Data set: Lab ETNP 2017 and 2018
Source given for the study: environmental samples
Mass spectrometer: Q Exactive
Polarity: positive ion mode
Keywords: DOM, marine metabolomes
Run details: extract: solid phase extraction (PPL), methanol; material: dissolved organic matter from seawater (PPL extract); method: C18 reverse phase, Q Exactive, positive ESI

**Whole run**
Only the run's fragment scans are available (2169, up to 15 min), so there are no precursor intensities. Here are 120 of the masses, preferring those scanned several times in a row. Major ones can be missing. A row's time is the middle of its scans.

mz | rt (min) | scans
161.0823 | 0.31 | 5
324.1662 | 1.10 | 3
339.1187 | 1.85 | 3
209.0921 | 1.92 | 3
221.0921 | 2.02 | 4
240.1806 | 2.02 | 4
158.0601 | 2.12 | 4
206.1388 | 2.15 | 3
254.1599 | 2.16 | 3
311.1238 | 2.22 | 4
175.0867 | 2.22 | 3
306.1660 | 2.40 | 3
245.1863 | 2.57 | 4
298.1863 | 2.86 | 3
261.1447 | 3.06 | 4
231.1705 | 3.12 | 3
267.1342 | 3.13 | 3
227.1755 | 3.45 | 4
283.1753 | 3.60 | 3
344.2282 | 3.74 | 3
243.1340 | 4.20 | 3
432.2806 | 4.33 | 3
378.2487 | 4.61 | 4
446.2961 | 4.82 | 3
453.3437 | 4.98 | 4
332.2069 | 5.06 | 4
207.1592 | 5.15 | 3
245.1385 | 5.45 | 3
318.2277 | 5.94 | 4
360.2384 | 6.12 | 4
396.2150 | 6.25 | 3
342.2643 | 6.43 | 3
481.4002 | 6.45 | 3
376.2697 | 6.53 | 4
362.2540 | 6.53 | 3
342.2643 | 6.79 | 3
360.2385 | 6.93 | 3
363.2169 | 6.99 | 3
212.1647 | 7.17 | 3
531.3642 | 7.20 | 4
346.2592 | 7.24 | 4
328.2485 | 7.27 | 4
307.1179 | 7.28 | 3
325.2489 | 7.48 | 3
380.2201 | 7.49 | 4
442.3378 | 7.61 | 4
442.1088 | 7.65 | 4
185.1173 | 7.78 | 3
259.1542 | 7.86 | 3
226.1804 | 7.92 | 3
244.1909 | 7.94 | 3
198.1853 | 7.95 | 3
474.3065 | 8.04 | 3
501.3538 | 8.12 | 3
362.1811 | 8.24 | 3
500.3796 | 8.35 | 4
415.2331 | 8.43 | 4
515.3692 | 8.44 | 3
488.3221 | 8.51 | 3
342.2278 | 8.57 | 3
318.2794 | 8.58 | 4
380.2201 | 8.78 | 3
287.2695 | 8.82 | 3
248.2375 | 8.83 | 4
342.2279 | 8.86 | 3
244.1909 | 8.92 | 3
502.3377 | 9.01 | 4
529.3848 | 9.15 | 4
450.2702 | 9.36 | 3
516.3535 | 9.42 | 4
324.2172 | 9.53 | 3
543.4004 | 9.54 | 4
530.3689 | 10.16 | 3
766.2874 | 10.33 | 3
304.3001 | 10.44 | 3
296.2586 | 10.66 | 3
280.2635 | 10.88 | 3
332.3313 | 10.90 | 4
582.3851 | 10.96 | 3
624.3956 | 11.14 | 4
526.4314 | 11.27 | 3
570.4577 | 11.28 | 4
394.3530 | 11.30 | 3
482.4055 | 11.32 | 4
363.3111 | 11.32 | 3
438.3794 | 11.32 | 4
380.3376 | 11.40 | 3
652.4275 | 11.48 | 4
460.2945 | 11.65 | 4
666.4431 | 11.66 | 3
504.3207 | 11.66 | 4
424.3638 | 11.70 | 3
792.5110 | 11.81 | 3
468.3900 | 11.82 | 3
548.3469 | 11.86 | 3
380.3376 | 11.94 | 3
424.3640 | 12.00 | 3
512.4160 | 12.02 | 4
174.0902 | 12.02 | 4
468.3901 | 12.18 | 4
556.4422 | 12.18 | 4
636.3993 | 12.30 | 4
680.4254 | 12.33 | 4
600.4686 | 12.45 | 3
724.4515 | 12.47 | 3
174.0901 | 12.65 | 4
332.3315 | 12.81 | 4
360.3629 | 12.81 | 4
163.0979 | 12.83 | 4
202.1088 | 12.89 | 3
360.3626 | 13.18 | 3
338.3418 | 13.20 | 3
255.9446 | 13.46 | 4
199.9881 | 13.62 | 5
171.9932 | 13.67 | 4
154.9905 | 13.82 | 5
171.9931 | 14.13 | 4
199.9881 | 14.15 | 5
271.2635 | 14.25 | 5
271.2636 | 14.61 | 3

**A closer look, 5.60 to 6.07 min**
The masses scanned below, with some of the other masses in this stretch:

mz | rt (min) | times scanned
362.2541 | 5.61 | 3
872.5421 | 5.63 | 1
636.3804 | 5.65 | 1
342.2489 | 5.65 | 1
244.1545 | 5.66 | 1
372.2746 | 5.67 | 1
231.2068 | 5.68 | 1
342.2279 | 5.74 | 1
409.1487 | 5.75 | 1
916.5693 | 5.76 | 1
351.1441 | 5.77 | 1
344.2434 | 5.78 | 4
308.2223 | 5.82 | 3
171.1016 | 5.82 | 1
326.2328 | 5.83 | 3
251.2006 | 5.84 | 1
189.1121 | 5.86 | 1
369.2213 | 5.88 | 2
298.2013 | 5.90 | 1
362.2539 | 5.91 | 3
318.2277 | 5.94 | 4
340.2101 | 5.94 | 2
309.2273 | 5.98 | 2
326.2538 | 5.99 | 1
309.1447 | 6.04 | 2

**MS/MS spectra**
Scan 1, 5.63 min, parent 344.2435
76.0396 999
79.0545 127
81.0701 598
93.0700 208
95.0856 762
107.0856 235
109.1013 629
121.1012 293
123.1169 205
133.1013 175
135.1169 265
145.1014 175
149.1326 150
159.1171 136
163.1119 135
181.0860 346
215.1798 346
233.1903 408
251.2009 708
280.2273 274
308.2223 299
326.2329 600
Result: C18H34NO5+; most likely C18H33NO5 as [M+H]+. No structure assigned. Likely class: Carboxylic acids and derivatives.
Ranked candidates for C18H33NO5 [M+H]+: O=C(O)CNC(=O)CCCCCCCCC(=O)CCCCCCO (in silico), p=9% | 16-(carboxymethylamino)-16-oxohexadecanoic acid, O=C(O)CCCCCCCCCCCCCCC(=O)NCC(=O)O (in silico), p=3% | something else, p=88%
Peak assignments: m/z 326.2329 C18H32NO4+ loss of H2O | m/z 308.2223 C18H30NO3+ loss of 2 H2O | m/z 280.2273 C17H30NO2+ loss of CH2O2 + H2O | m/z 251.2009 C16H27O2+ loss of C2H7NO3 | m/z 233.1903 C16H25O+ | m/z 215.1798 C16H23+ | m/z 181.0860 C10H13O3+ | m/z 163.1119 C11H15O+ | m/z 159.1171 C12H15+ | m/z 149.1326 C11H17+ | m/z 145.1014 C11H13+ | m/z 135.1169 C10H15+ | m/z 133.1013 C10H13+ | m/z 123.1169 C9H15+ | m/z 121.1012 C9H13+ | m/z 109.1013 C8H13+ | m/z 107.0856 C8H11+ | m/z 95.0856 C7H11+ | m/z 93.0700 C7H9+ | m/z 81.0701 C6H9+ | m/z 79.0545 C6H7+ | m/z 76.0396 C2H6NO2+

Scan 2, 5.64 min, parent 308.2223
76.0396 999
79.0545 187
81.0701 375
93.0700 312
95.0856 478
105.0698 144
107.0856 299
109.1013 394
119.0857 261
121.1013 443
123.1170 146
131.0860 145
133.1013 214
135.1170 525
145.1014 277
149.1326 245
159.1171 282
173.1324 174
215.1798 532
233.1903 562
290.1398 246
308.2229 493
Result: Ion formula C18H30NO3+; adduct and structure open. Likely class: Carboxylic acids and derivatives.
Peak assignments: m/z 308.2229 precursor | m/z 233.1903 C16H25O+ loss of C2H5NO2 | m/z 215.1798 C16H23+ loss of C2H7NO3 | m/z 173.1324 C13H17+ | m/z 159.1171 C12H15+ | m/z 149.1326 C11H17+ | m/z 145.1014 C11H13+ | m/z 135.1170 C10H15+ | m/z 133.1013 C10H13+ | m/z 131.0860 C10H11+ | m/z 123.1170 C9H15+ | m/z 121.1013 C9H13+ | m/z 119.0857 C9H11+ | m/z 109.1013 C8H13+ | m/z 107.0856 C8H11+ | m/z 105.0698 C8H9+ | m/z 95.0856 C7H11+ | m/z 93.0700 C7H9+ | m/z 81.0701 C6H9+ | m/z 79.0545 C6H7+ | m/z 76.0396 C2H6NO2+

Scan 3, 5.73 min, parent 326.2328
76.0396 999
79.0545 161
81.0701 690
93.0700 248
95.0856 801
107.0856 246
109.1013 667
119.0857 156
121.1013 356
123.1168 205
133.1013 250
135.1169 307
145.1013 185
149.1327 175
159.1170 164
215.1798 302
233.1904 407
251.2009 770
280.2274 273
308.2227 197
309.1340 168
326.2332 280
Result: Ion formula C18H32NO4+; adduct and structure open. Likely class: Carboxylic acids and derivatives.
Peak assignments: m/z 326.2332 precursor | m/z 308.2227 C18H30NO3+ loss of H2O | m/z 280.2274 C17H30NO2+ loss of CH2O2 | m/z 251.2009 C16H27O2+ loss of C2H5NO2 | m/z 233.1904 C16H25O+ loss of C2H7NO3 | m/z 215.1798 C16H23+ | m/z 159.1170 C12H15+ | m/z 149.1327 C11H17+ | m/z 145.1013 C11H13+ | m/z 135.1169 C10H15+ | m/z 133.1013 C10H13+ | m/z 123.1168 C9H15+ | m/z 121.1013 C9H13+ | m/z 119.0857 C9H11+ | m/z 109.1013 C8H13+ | m/z 107.0856 C8H11+ | m/z 95.0856 C7H11+ | m/z 93.0700 C7H9+ | m/z 81.0701 C6H9+ | m/z 79.0545 C6H7+ | m/z 76.0396 C2H6NO2+

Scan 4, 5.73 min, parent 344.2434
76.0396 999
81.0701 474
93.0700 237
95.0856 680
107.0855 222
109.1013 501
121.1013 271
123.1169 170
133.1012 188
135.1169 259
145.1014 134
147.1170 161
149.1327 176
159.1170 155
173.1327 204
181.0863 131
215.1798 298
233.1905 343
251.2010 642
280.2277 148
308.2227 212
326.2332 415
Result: C18H34NO5+; most likely C18H33NO5 as [M+H]+. No structure assigned. Likely class: Carboxylic acids and derivatives.
Ranked candidates for C18H33NO5 [M+H]+: O=C(O)CNC(=O)CCCCCCCCC(=O)CCCCCCO (in silico), p=9% | 16-(carboxymethylamino)-16-oxohexadecanoic acid, O=C(O)CCCCCCCCCCCCCCC(=O)NCC(=O)O (in silico), p=3% | something else, p=88%
Peak assignments: m/z 326.2332 C18H32NO4+ loss of H2O | m/z 308.2227 C18H30NO3+ loss of 2 H2O | m/z 280.2277 C17H30NO2+ loss of CH2O2 + H2O | m/z 251.2010 C16H27O2+ loss of C2H7NO3 | m/z 233.1905 C16H25O+ | m/z 215.1798 C16H23+ | m/z 181.0863 C10H13O3+ | m/z 173.1327 C13H17+ | m/z 159.1170 C12H15+ | m/z 149.1327 C11H17+ | m/z 147.1170 C11H15+ | m/z 145.1014 C11H13+ | m/z 135.1169 C10H15+ | m/z 133.1012 C10H13+ | m/z 123.1169 C9H15+ | m/z 121.1013 C9H13+ | m/z 109.1013 C8H13+ | m/z 107.0855 C8H11+ | m/z 95.0856 C7H11+ | m/z 93.0700 C7H9+ | m/z 81.0701 C6H9+ | m/z 76.0396 C2H6NO2+

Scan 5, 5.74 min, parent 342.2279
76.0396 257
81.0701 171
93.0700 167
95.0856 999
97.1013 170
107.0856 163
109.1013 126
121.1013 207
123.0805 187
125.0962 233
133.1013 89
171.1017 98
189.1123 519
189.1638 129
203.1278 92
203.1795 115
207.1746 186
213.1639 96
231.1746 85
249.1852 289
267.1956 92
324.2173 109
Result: Tentatively the lipid FA 16:2;O2 amide of glycine (C18H31NO5, [M+H]+).
Peak assignments: m/z 324.2173 C18H30NO4+ loss of H2O | m/z 267.1956 C16H27O3+ loss of C2H5NO2 | m/z 249.1852 C16H25O2+ loss of C2H7NO3 | m/z 231.1746 C16H23O+ | m/z 213.1639 C16H21+ | m/z 207.1746 C14H23O+ | m/z 203.1795 C15H23+ | m/z 203.1278 C10H19O4+ | m/z 189.1638 C14H21+ | m/z 189.1123 C9H17O4+ | m/z 171.1017 C9H15O3+ | m/z 133.1013 C10H13+ | m/z 125.0962 C8H13O+ | m/z 123.0805 C8H11O+ | m/z 121.1013 C9H13+ | m/z 109.1013 C8H13+ | m/z 107.0856 C8H11+ | m/z 97.1013 C7H13+ | m/z 95.0856 C7H11+ | m/z 93.0700 C7H9+ | m/z 81.0701 C6H9+ | m/z 76.0396 C2H6NO2+

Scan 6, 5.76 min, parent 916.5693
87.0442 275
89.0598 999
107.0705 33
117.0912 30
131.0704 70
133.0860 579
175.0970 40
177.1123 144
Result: Tentatively OCCOCCOCCOCCOCCOCCOCCOCCOCCOCCOCCOCCOCCOCCOCCOCCOCCOCCOCCOCCO or a related isomer (C40H82O21, [M+NH4]+). Likely class: Organooxygen compounds.
Ranked candidates for C40H82O21 [M+NH4]+: OCCOCCOCCOCCOCCOCCOCCOCCOCCOCCOCCOCCOCCOCCOCCOCCOCCOCCOCCOCCO, p=45% | something else, p=55%
Peak assignments: m/z 177.1123 C8H17O4+ | m/z 133.0860 C6H13O3+ | m/z 131.0704 C6H11O3+ | m/z 89.0598 C4H9O2+ | m/z 87.0442 C4H7O2+

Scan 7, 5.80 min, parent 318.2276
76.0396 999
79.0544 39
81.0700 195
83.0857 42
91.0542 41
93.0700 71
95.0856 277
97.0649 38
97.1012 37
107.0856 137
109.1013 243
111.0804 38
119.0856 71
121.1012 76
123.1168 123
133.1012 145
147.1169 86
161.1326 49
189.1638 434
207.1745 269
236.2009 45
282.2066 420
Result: C16H32NO5+; most likely C16H31NO5 as [M+H]+. No structure assigned. Likely class: Carboxylic acids and derivatives.
Peak assignments: m/z 282.2066 C16H28NO3+ loss of 2 H2O | m/z 236.2009 C15H26NO+ | m/z 207.1745 C14H23O+ | m/z 189.1638 C14H21+ | m/z 161.1326 C12H17+ | m/z 147.1169 C11H15+ | m/z 133.1012 C10H13+ | m/z 123.1168 C9H15+ | m/z 121.1012 C9H13+ | m/z 119.0856 C9H11+ | m/z 109.1013 C8H13+ | m/z 107.0856 C8H11+ | m/z 95.0856 C7H11+ | m/z 93.0700 C7H9+ | m/z 91.0542 C7H7+ | m/z 83.0857 C6H11+ | m/z 81.0700 C6H9+ | m/z 76.0396 C2H6NO2+

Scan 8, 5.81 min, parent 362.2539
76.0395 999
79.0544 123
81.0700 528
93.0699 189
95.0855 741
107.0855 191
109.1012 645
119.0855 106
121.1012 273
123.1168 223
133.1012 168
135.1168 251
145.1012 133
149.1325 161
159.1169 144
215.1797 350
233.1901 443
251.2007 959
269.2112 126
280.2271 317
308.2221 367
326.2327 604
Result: Ion formula C18H36NO6+; adduct and structure open. Likely class: Carboxylic acids and derivatives.
Peak assignments: m/z 326.2327 C18H32NO4+ loss of 2 H2O | m/z 308.2221 C18H30NO3+ loss of 3 H2O | m/z 280.2271 C17H30NO2+ | m/z 269.2112 C16H29O3+ loss of C2H7NO3 | m/z 251.2007 C16H27O2+ | m/z 233.1901 C16H25O+ | m/z 215.1797 C16H23+ | m/z 159.1169 C12H15+ | m/z 149.1325 C11H17+ | m/z 145.1012 C11H13+ | m/z 135.1168 C10H15+ | m/z 133.1012 C10H13+ | m/z 123.1168 C9H15+ | m/z 121.1012 C9H13+ | m/z 119.0855 C9H11+ | m/z 109.1012 C8H13+ | m/z 107.0855 C8H11+ | m/z 95.0855 C7H11+ | m/z 93.0699 C7H9+ | m/z 81.0700 C6H9+ | m/z 79.0544 C6H7+ | m/z 76.0395 C2H6NO2+

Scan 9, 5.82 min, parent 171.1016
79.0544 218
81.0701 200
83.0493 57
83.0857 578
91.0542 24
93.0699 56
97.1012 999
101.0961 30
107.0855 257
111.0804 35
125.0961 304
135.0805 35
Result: Ion formula C9H15O3+; adduct and structure open.
Peak assignments: m/z 125.0961 C8H13O+ loss of CH2O2 | m/z 107.0855 C8H11+ loss of CH2O2 + H2O | m/z 97.1012 C7H13+ loss of C2H2O3 | m/z 93.0699 C7H9+ loss of C2H6O3 | m/z 83.0857 C6H11+ loss of C3H4O3 | m/z 83.0493 C5H7O+ loss of C4H8O2 | m/z 81.0701 C6H9+ loss of C3H6O3 | m/z 79.0544 C6H7+ loss of C3H8O3

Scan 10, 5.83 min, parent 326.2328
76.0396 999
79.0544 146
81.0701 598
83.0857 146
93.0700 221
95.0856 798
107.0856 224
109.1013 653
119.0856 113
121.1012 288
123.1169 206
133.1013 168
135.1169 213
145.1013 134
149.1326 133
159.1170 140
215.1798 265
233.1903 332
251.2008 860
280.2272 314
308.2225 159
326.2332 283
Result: Ion formula C18H32NO4+; adduct and structure open. Likely class: Carboxylic acids and derivatives.
Peak assignments: m/z 326.2332 precursor | m/z 308.2225 C18H30NO3+ loss of H2O | m/z 280.2272 C17H30NO2+ loss of CH2O2 | m/z 251.2008 C16H27O2+ loss of C2H5NO2 | m/z 233.1903 C16H25O+ loss of C2H7NO3 | m/z 215.1798 C16H23+ | m/z 159.1170 C12H15+ | m/z 149.1326 C11H17+ | m/z 145.1013 C11H13+ | m/z 135.1169 C10H15+ | m/z 133.1013 C10H13+ | m/z 123.1169 C9H15+ | m/z 121.1012 C9H13+ | m/z 119.0856 C9H11+ | m/z 109.1013 C8H13+ | m/z 107.0856 C8H11+ | m/z 95.0856 C7H11+ | m/z 93.0700 C7H9+ | m/z 83.0857 C6H11+ | m/z 81.0701 C6H9+ | m/z 79.0544 C6H7+ | m/z 76.0396 C2H6NO2+

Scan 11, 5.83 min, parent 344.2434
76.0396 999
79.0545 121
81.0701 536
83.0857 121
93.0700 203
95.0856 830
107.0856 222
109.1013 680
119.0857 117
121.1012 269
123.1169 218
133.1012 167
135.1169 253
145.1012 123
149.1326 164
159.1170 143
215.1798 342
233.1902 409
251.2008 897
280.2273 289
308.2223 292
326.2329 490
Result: C18H34NO5+; most likely C18H33NO5 as [M+H]+. No structure assigned. Likely class: Carboxylic acids and derivatives.
Ranked candidates for C18H33NO5 [M+H]+: O=C(O)CNC(=O)CCCCCCCCC(=O)CCCCCCO (in silico), p=9% | 16-(carboxymethylamino)-16-oxohexadecanoic acid, O=C(O)CCCCCCCCCCCCCCC(=O)NCC(=O)O (in silico), p=3% | something else, p=88%
Peak assignments: m/z 326.2329 C18H32NO4+ loss of H2O | m/z 308.2223 C18H30NO3+ loss of 2 H2O | m/z 280.2273 C17H30NO2+ loss of CH2O2 + H2O | m/z 251.2008 C16H27O2+ loss of C2H7NO3 | m/z 233.1902 C16H25O+ | m/z 215.1798 C16H23+ | m/z 159.1170 C12H15+ | m/z 149.1326 C11H17+ | m/z 145.1012 C11H13+ | m/z 135.1169 C10H15+ | m/z 133.1012 C10H13+ | m/z 123.1169 C9H15+ | m/z 121.1012 C9H13+ | m/z 119.0857 C9H11+ | m/z 109.1013 C8H13+ | m/z 107.0856 C8H11+ | m/z 95.0856 C7H11+ | m/z 93.0700 C7H9+ | m/z 83.0857 C6H11+ | m/z 81.0701 C6H9+ | m/z 79.0545 C6H7+ | m/z 76.0396 C2H6NO2+

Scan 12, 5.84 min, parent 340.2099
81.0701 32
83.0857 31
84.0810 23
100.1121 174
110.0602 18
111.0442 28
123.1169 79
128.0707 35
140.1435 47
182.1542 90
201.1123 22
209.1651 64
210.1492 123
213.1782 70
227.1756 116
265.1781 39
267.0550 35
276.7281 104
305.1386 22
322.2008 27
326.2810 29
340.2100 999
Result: Elutes with scan 7, and together they fit one molecule, C16H31NO5, as [M+H]+ there and [M+Na]+ here. That would make the ion C16H31NNaO5+.
Peak assignments: m/z 340.2100 precursor | m/z 265.1781 C14H26NaO3+ loss of C2H5NO2 | m/z 210.1492 C12H20NO2+ | m/z 201.1123 C10H17O4+ | m/z 182.1542 C11H20NO+ | m/z 140.1435 C9H18N+ | m/z 128.0707 C6H10NO2+ | m/z 123.1169 C9H15+ | m/z 111.0442 C6H7O2+ | m/z 110.0602 C6H8NO+ | m/z 100.1121 C6H14N+ | m/z 84.0810 C5H10N+ | m/z 83.0857 C6H11+ | m/z 81.0701 C6H9+

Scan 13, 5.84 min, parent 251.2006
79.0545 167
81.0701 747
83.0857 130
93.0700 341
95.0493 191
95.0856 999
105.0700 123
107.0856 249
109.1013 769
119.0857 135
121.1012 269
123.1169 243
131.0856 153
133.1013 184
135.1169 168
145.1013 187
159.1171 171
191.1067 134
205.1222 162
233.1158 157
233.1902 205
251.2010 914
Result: Ion formula C16H27O2+; adduct and structure open.
Peak assignments: m/z 251.2010 precursor | m/z 233.1902 C16H25O+ loss of H2O | m/z 135.1169 C10H15+ | m/z 133.1013 C10H13+ | m/z 131.0856 C10H11+ | m/z 123.1169 C9H15+ | m/z 121.1012 C9H13+ | m/z 119.0857 C9H11+ | m/z 109.1013 C8H13+ | m/z 107.0856 C8H11+ | m/z 105.0700 C8H9+ | m/z 95.0856 C7H11+ | m/z 95.0493 C6H7O+ | m/z 93.0700 C7H9+ | m/z 83.0857 C6H11+ | m/z 81.0701 C6H9+ | m/z 79.0545 C6H7+

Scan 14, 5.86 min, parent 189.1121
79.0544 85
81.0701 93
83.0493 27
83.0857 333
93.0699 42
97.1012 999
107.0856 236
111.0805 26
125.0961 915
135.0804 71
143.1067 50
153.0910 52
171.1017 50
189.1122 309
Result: [M+H]+ of Azelaic acid (C9H16O4); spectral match. O=C(O)CCCCCCCC(=O)O. Class: Lipids and lipid-like molecules / Fatty Acyls.
Peak assignments: m/z 189.1122 precursor | m/z 171.1017 C9H15O3+ loss of H2O | m/z 153.0910 C9H13O2+ loss of 2 H2O | m/z 143.1067 C8H15O2+ loss of CH2O2 | m/z 135.0804 C9H11O+ loss of 3 H2O | m/z 125.0961 C8H13O+ loss of CH2O2 + H2O | m/z 111.0805 C7H11O+ loss of C2H6O3 | m/z 107.0856 C8H11+ | m/z 97.1012 C7H13+ loss of C2H4O4 | m/z 93.0699 C7H9+ | m/z 83.0857 C6H11+ | m/z 83.0493 C5H7O+ | m/z 81.0701 C6H9+ | m/z 79.0544 C6H7+

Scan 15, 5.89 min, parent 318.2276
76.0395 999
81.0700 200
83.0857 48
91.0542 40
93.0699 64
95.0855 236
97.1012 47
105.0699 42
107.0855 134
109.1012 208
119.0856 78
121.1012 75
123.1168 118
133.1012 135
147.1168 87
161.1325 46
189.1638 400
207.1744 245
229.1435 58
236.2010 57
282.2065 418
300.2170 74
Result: C16H32NO5+; most likely C16H31NO5 as [M+H]+. No structure assigned. Likely class: Carboxylic acids and derivatives.
Peak assignments: m/z 300.2170 C16H30NO4+ loss of H2O | m/z 282.2065 C16H28NO3+ loss of 2 H2O | m/z 236.2010 C15H26NO+ | m/z 229.1435 C12H21O4+ loss of C4H11NO | m/z 207.1744 C14H23O+ | m/z 189.1638 C14H21+ | m/z 161.1325 C12H17+ | m/z 147.1168 C11H15+ | m/z 133.1012 C10H13+ | m/z 123.1168 C9H15+ | m/z 121.1012 C9H13+ | m/z 119.0856 C9H11+ | m/z 109.1012 C8H13+ | m/z 107.0855 C8H11+ | m/z 105.0699 C8H9+ | m/z 97.1012 C7H13+ | m/z 95.0855 C7H11+ | m/z 93.0699 C7H9+ | m/z 91.0542 C7H7+ | m/z 83.0857 C6H11+ | m/z 81.0700 C6H9+ | m/z 76.0395 C2H6NO2+

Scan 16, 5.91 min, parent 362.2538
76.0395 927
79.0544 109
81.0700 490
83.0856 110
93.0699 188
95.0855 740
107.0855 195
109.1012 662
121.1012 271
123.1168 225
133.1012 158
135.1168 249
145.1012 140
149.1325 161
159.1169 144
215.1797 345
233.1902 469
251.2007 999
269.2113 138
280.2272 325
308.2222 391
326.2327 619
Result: Ion formula C18H36NO6+; adduct and structure open. Likely class: Carboxylic acids and derivatives.
Peak assignments: m/z 326.2327 C18H32NO4+ loss of 2 H2O | m/z 308.2222 C18H30NO3+ loss of 3 H2O | m/z 280.2272 C17H30NO2+ | m/z 269.2113 C16H29O3+ loss of C2H7NO3 | m/z 251.2007 C16H27O2+ | m/z 233.1902 C16H25O+ | m/z 215.1797 C16H23+ | m/z 159.1169 C12H15+ | m/z 149.1325 C11H17+ | m/z 145.1012 C11H13+ | m/z 135.1168 C10H15+ | m/z 133.1012 C10H13+ | m/z 123.1168 C9H15+ | m/z 121.1012 C9H13+ | m/z 109.1012 C8H13+ | m/z 107.0855 C8H11+ | m/z 95.0855 C7H11+ | m/z 93.0699 C7H9+ | m/z 83.0856 C6H11+ | m/z 81.0700 C6H9+ | m/z 79.0544 C6H7+ | m/z 76.0395 C2H6NO2+

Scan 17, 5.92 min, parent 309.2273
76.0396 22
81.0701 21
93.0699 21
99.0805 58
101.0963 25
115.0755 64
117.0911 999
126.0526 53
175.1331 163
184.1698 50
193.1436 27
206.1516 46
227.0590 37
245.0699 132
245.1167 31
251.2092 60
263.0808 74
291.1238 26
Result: C15H33O6+; most likely C15H32O6 as [M+H]+. No structure assigned. Likely class: Organooxygen compounds.
Ranked candidates for C15H32O6 [M+H]+: PPG (5), CC(O)COC(C)COC(C)COC(C)COC(C)CO, p=19% | OCCCOCCCOCCCOCCCOCCCO, p=10% | CC(O)COCC(C)OC(C)COCC(C)OC(C)CO, p=8% | CC(O)COC(C)COCC(C)OCC(C)OCC(C)O, p=5% | CC(O)COCC(C)OCC(C)OCC(C)OCC(C)O (in silico), p=3% | something else, p=55%
Peak assignments: m/z 175.1331 C9H19O3+ | m/z 117.0911 C6H13O2+ | m/z 115.0755 C6H11O2+ | m/z 99.0805 C6H11O+

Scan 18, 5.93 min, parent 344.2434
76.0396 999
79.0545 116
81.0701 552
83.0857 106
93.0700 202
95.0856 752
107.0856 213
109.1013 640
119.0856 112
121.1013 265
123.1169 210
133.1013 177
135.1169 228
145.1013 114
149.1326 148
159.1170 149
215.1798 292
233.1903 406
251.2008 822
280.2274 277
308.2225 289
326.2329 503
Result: C18H34NO5+; most likely C18H33NO5 as [M+H]+. No structure assigned. Likely class: Carboxylic acids and derivatives.
Ranked candidates for C18H33NO5 [M+H]+: O=C(O)CNC(=O)CCCCCCCCC(=O)CCCCCCO (in silico), p=9% | 16-(carboxymethylamino)-16-oxohexadecanoic acid, O=C(O)CCCCCCCCCCCCCCC(=O)NCC(=O)O (in silico), p=3% | something else, p=88%
Peak assignments: m/z 326.2329 C18H32NO4+ loss of H2O | m/z 308.2225 C18H30NO3+ loss of 2 H2O | m/z 280.2274 C17H30NO2+ loss of CH2O2 + H2O | m/z 251.2008 C16H27O2+ loss of C2H7NO3 | m/z 233.1903 C16H25O+ | m/z 215.1798 C16H23+ | m/z 159.1170 C12H15+ | m/z 149.1326 C11H17+ | m/z 145.1013 C11H13+ | m/z 135.1169 C10H15+ | m/z 133.1013 C10H13+ | m/z 123.1169 C9H15+ | m/z 121.1013 C9H13+ | m/z 119.0856 C9H11+ | m/z 109.1013 C8H13+ | m/z 107.0856 C8H11+ | m/z 95.0856 C7H11+ | m/z 93.0700 C7H9+ | m/z 83.0857 C6H11+ | m/z 81.0701 C6H9+ | m/z 79.0545 C6H7+ | m/z 76.0396 C2H6NO2+

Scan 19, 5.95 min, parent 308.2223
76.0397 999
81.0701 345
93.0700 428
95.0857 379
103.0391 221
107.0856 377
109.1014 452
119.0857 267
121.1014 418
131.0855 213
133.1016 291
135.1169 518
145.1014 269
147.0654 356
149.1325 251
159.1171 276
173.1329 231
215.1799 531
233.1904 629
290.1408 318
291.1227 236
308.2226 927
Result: Ion formula C18H30NO3+; adduct and structure open. Likely class: Carboxylic acids and derivatives.
Peak assignments: m/z 308.2226 precursor | m/z 233.1904 C16H25O+ loss of C2H5NO2 | m/z 215.1799 C16H23+ loss of C2H7NO3 | m/z 173.1329 C13H17+ | m/z 159.1171 C12H15+ | m/z 149.1325 C11H17+ | m/z 145.1014 C11H13+ | m/z 135.1169 C10H15+ | m/z 133.1016 C10H13+ | m/z 131.0855 C10H11+ | m/z 121.1014 C9H13+ | m/z 119.0857 C9H11+ | m/z 109.1014 C8H13+ | m/z 107.0856 C8H11+ | m/z 103.0391 C4H7O3+ | m/z 95.0857 C7H11+ | m/z 93.0700 C7H9+ | m/z 81.0701 C6H9+ | m/z 76.0397 C2H6NO2+

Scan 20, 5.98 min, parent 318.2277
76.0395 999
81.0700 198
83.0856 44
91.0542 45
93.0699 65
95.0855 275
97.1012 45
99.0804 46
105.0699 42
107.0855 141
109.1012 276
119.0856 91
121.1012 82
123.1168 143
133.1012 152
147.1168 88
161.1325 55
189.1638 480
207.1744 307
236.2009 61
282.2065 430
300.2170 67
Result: C16H32NO5+; most likely C16H31NO5 as [M+H]+. No structure assigned. Likely class: Carboxylic acids and derivatives.
Peak assignments: m/z 300.2170 C16H30NO4+ loss of H2O | m/z 282.2065 C16H28NO3+ loss of 2 H2O | m/z 236.2009 C15H26NO+ | m/z 207.1744 C14H23O+ | m/z 189.1638 C14H21+ | m/z 161.1325 C12H17+ | m/z 147.1168 C11H15+ | m/z 133.1012 C10H13+ | m/z 123.1168 C9H15+ | m/z 121.1012 C9H13+ | m/z 119.0856 C9H11+ | m/z 109.1012 C8H13+ | m/z 107.0855 C8H11+ | m/z 105.0699 C8H9+ | m/z 99.0804 C6H11O+ | m/z 97.1012 C7H13+ | m/z 95.0855 C7H11+ | m/z 93.0699 C7H9+ | m/z 91.0542 C7H7+ | m/z 83.0856 C6H11+ | m/z 81.0700 C6H9+ | m/z 76.0395 C2H6NO2+

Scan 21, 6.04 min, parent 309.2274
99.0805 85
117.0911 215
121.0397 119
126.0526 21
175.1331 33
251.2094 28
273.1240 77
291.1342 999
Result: Ion formula C15H33O6+; adduct and structure open. A better scan would help confirm this. Much of the strong signal is not assigned to this ion.

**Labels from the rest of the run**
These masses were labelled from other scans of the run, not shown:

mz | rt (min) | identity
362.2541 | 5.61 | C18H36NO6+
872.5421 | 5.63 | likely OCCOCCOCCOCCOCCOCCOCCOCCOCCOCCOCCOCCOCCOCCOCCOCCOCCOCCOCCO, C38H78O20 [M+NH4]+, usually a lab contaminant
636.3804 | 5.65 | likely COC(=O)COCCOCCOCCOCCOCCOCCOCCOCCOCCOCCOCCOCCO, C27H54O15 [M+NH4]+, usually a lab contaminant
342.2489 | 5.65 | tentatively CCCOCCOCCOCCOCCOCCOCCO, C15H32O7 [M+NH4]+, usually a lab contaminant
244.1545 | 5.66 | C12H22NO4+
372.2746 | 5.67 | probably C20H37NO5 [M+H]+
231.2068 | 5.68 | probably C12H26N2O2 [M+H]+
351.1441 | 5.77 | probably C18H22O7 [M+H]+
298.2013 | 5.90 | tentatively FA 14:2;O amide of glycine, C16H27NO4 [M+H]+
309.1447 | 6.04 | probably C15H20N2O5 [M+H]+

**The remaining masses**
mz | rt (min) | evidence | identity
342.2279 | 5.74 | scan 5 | tentatively FA 16:2;O2 amide of glycine, C18H31NO5 [M+H]+
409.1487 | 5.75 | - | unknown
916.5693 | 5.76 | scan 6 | tentatively OCCOCCOCCOCCOCCOCCOCCOCCOCCOCCOCCOCCOCCOCCOCCOCCOCCOCCOCCOCCO or an isomer, C40H82O21 [M+NH4]+, usually a lab contaminant
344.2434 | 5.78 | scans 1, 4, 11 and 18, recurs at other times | probably C18H33NO5 [M+H]+ (perhaps background, or a peak's tail)
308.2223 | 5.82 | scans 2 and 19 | C18H30NO3+
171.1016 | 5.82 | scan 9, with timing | probably [M+H-H2O]+ of the molecule that gives 189.1121 (putatively Azelaic acid)
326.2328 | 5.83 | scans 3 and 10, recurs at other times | C18H32NO4+ (perhaps background, or a peak's tail)
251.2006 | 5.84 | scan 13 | C16H27O2+
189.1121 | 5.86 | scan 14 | putatively Azelaic acid, C9H16O4 [M+H]+
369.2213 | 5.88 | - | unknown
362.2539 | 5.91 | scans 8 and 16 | C18H36NO6+
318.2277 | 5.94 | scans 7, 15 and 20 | probably C16H31NO5 [M+H]+
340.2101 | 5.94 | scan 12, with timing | probably [M+Na]+ of the molecule that gives 318.2277 (C16H31NO5)
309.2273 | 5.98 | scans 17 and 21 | probably C15H32O6 [M+H]+
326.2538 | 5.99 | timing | probably [M+NH4]+ of the molecule that gives 309.2273 (C15H32O6)

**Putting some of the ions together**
- At 5.86 min, 2 masses probably come from one molecule, putatively Azelaic acid (C9H16O4): 189.1121 [M+H]+ and 171.1016 [M+H-H2O]+.
- At 5.94 min, 2 masses probably come from one molecule, C16H31NO5: 318.2277 [M+H]+ and 340.2101 [M+Na]+.
- At 5.98 min, 2 masses probably come from one molecule, C15H32O6: 309.2273 [M+H]+ and 326.2538 [M+NH4]+.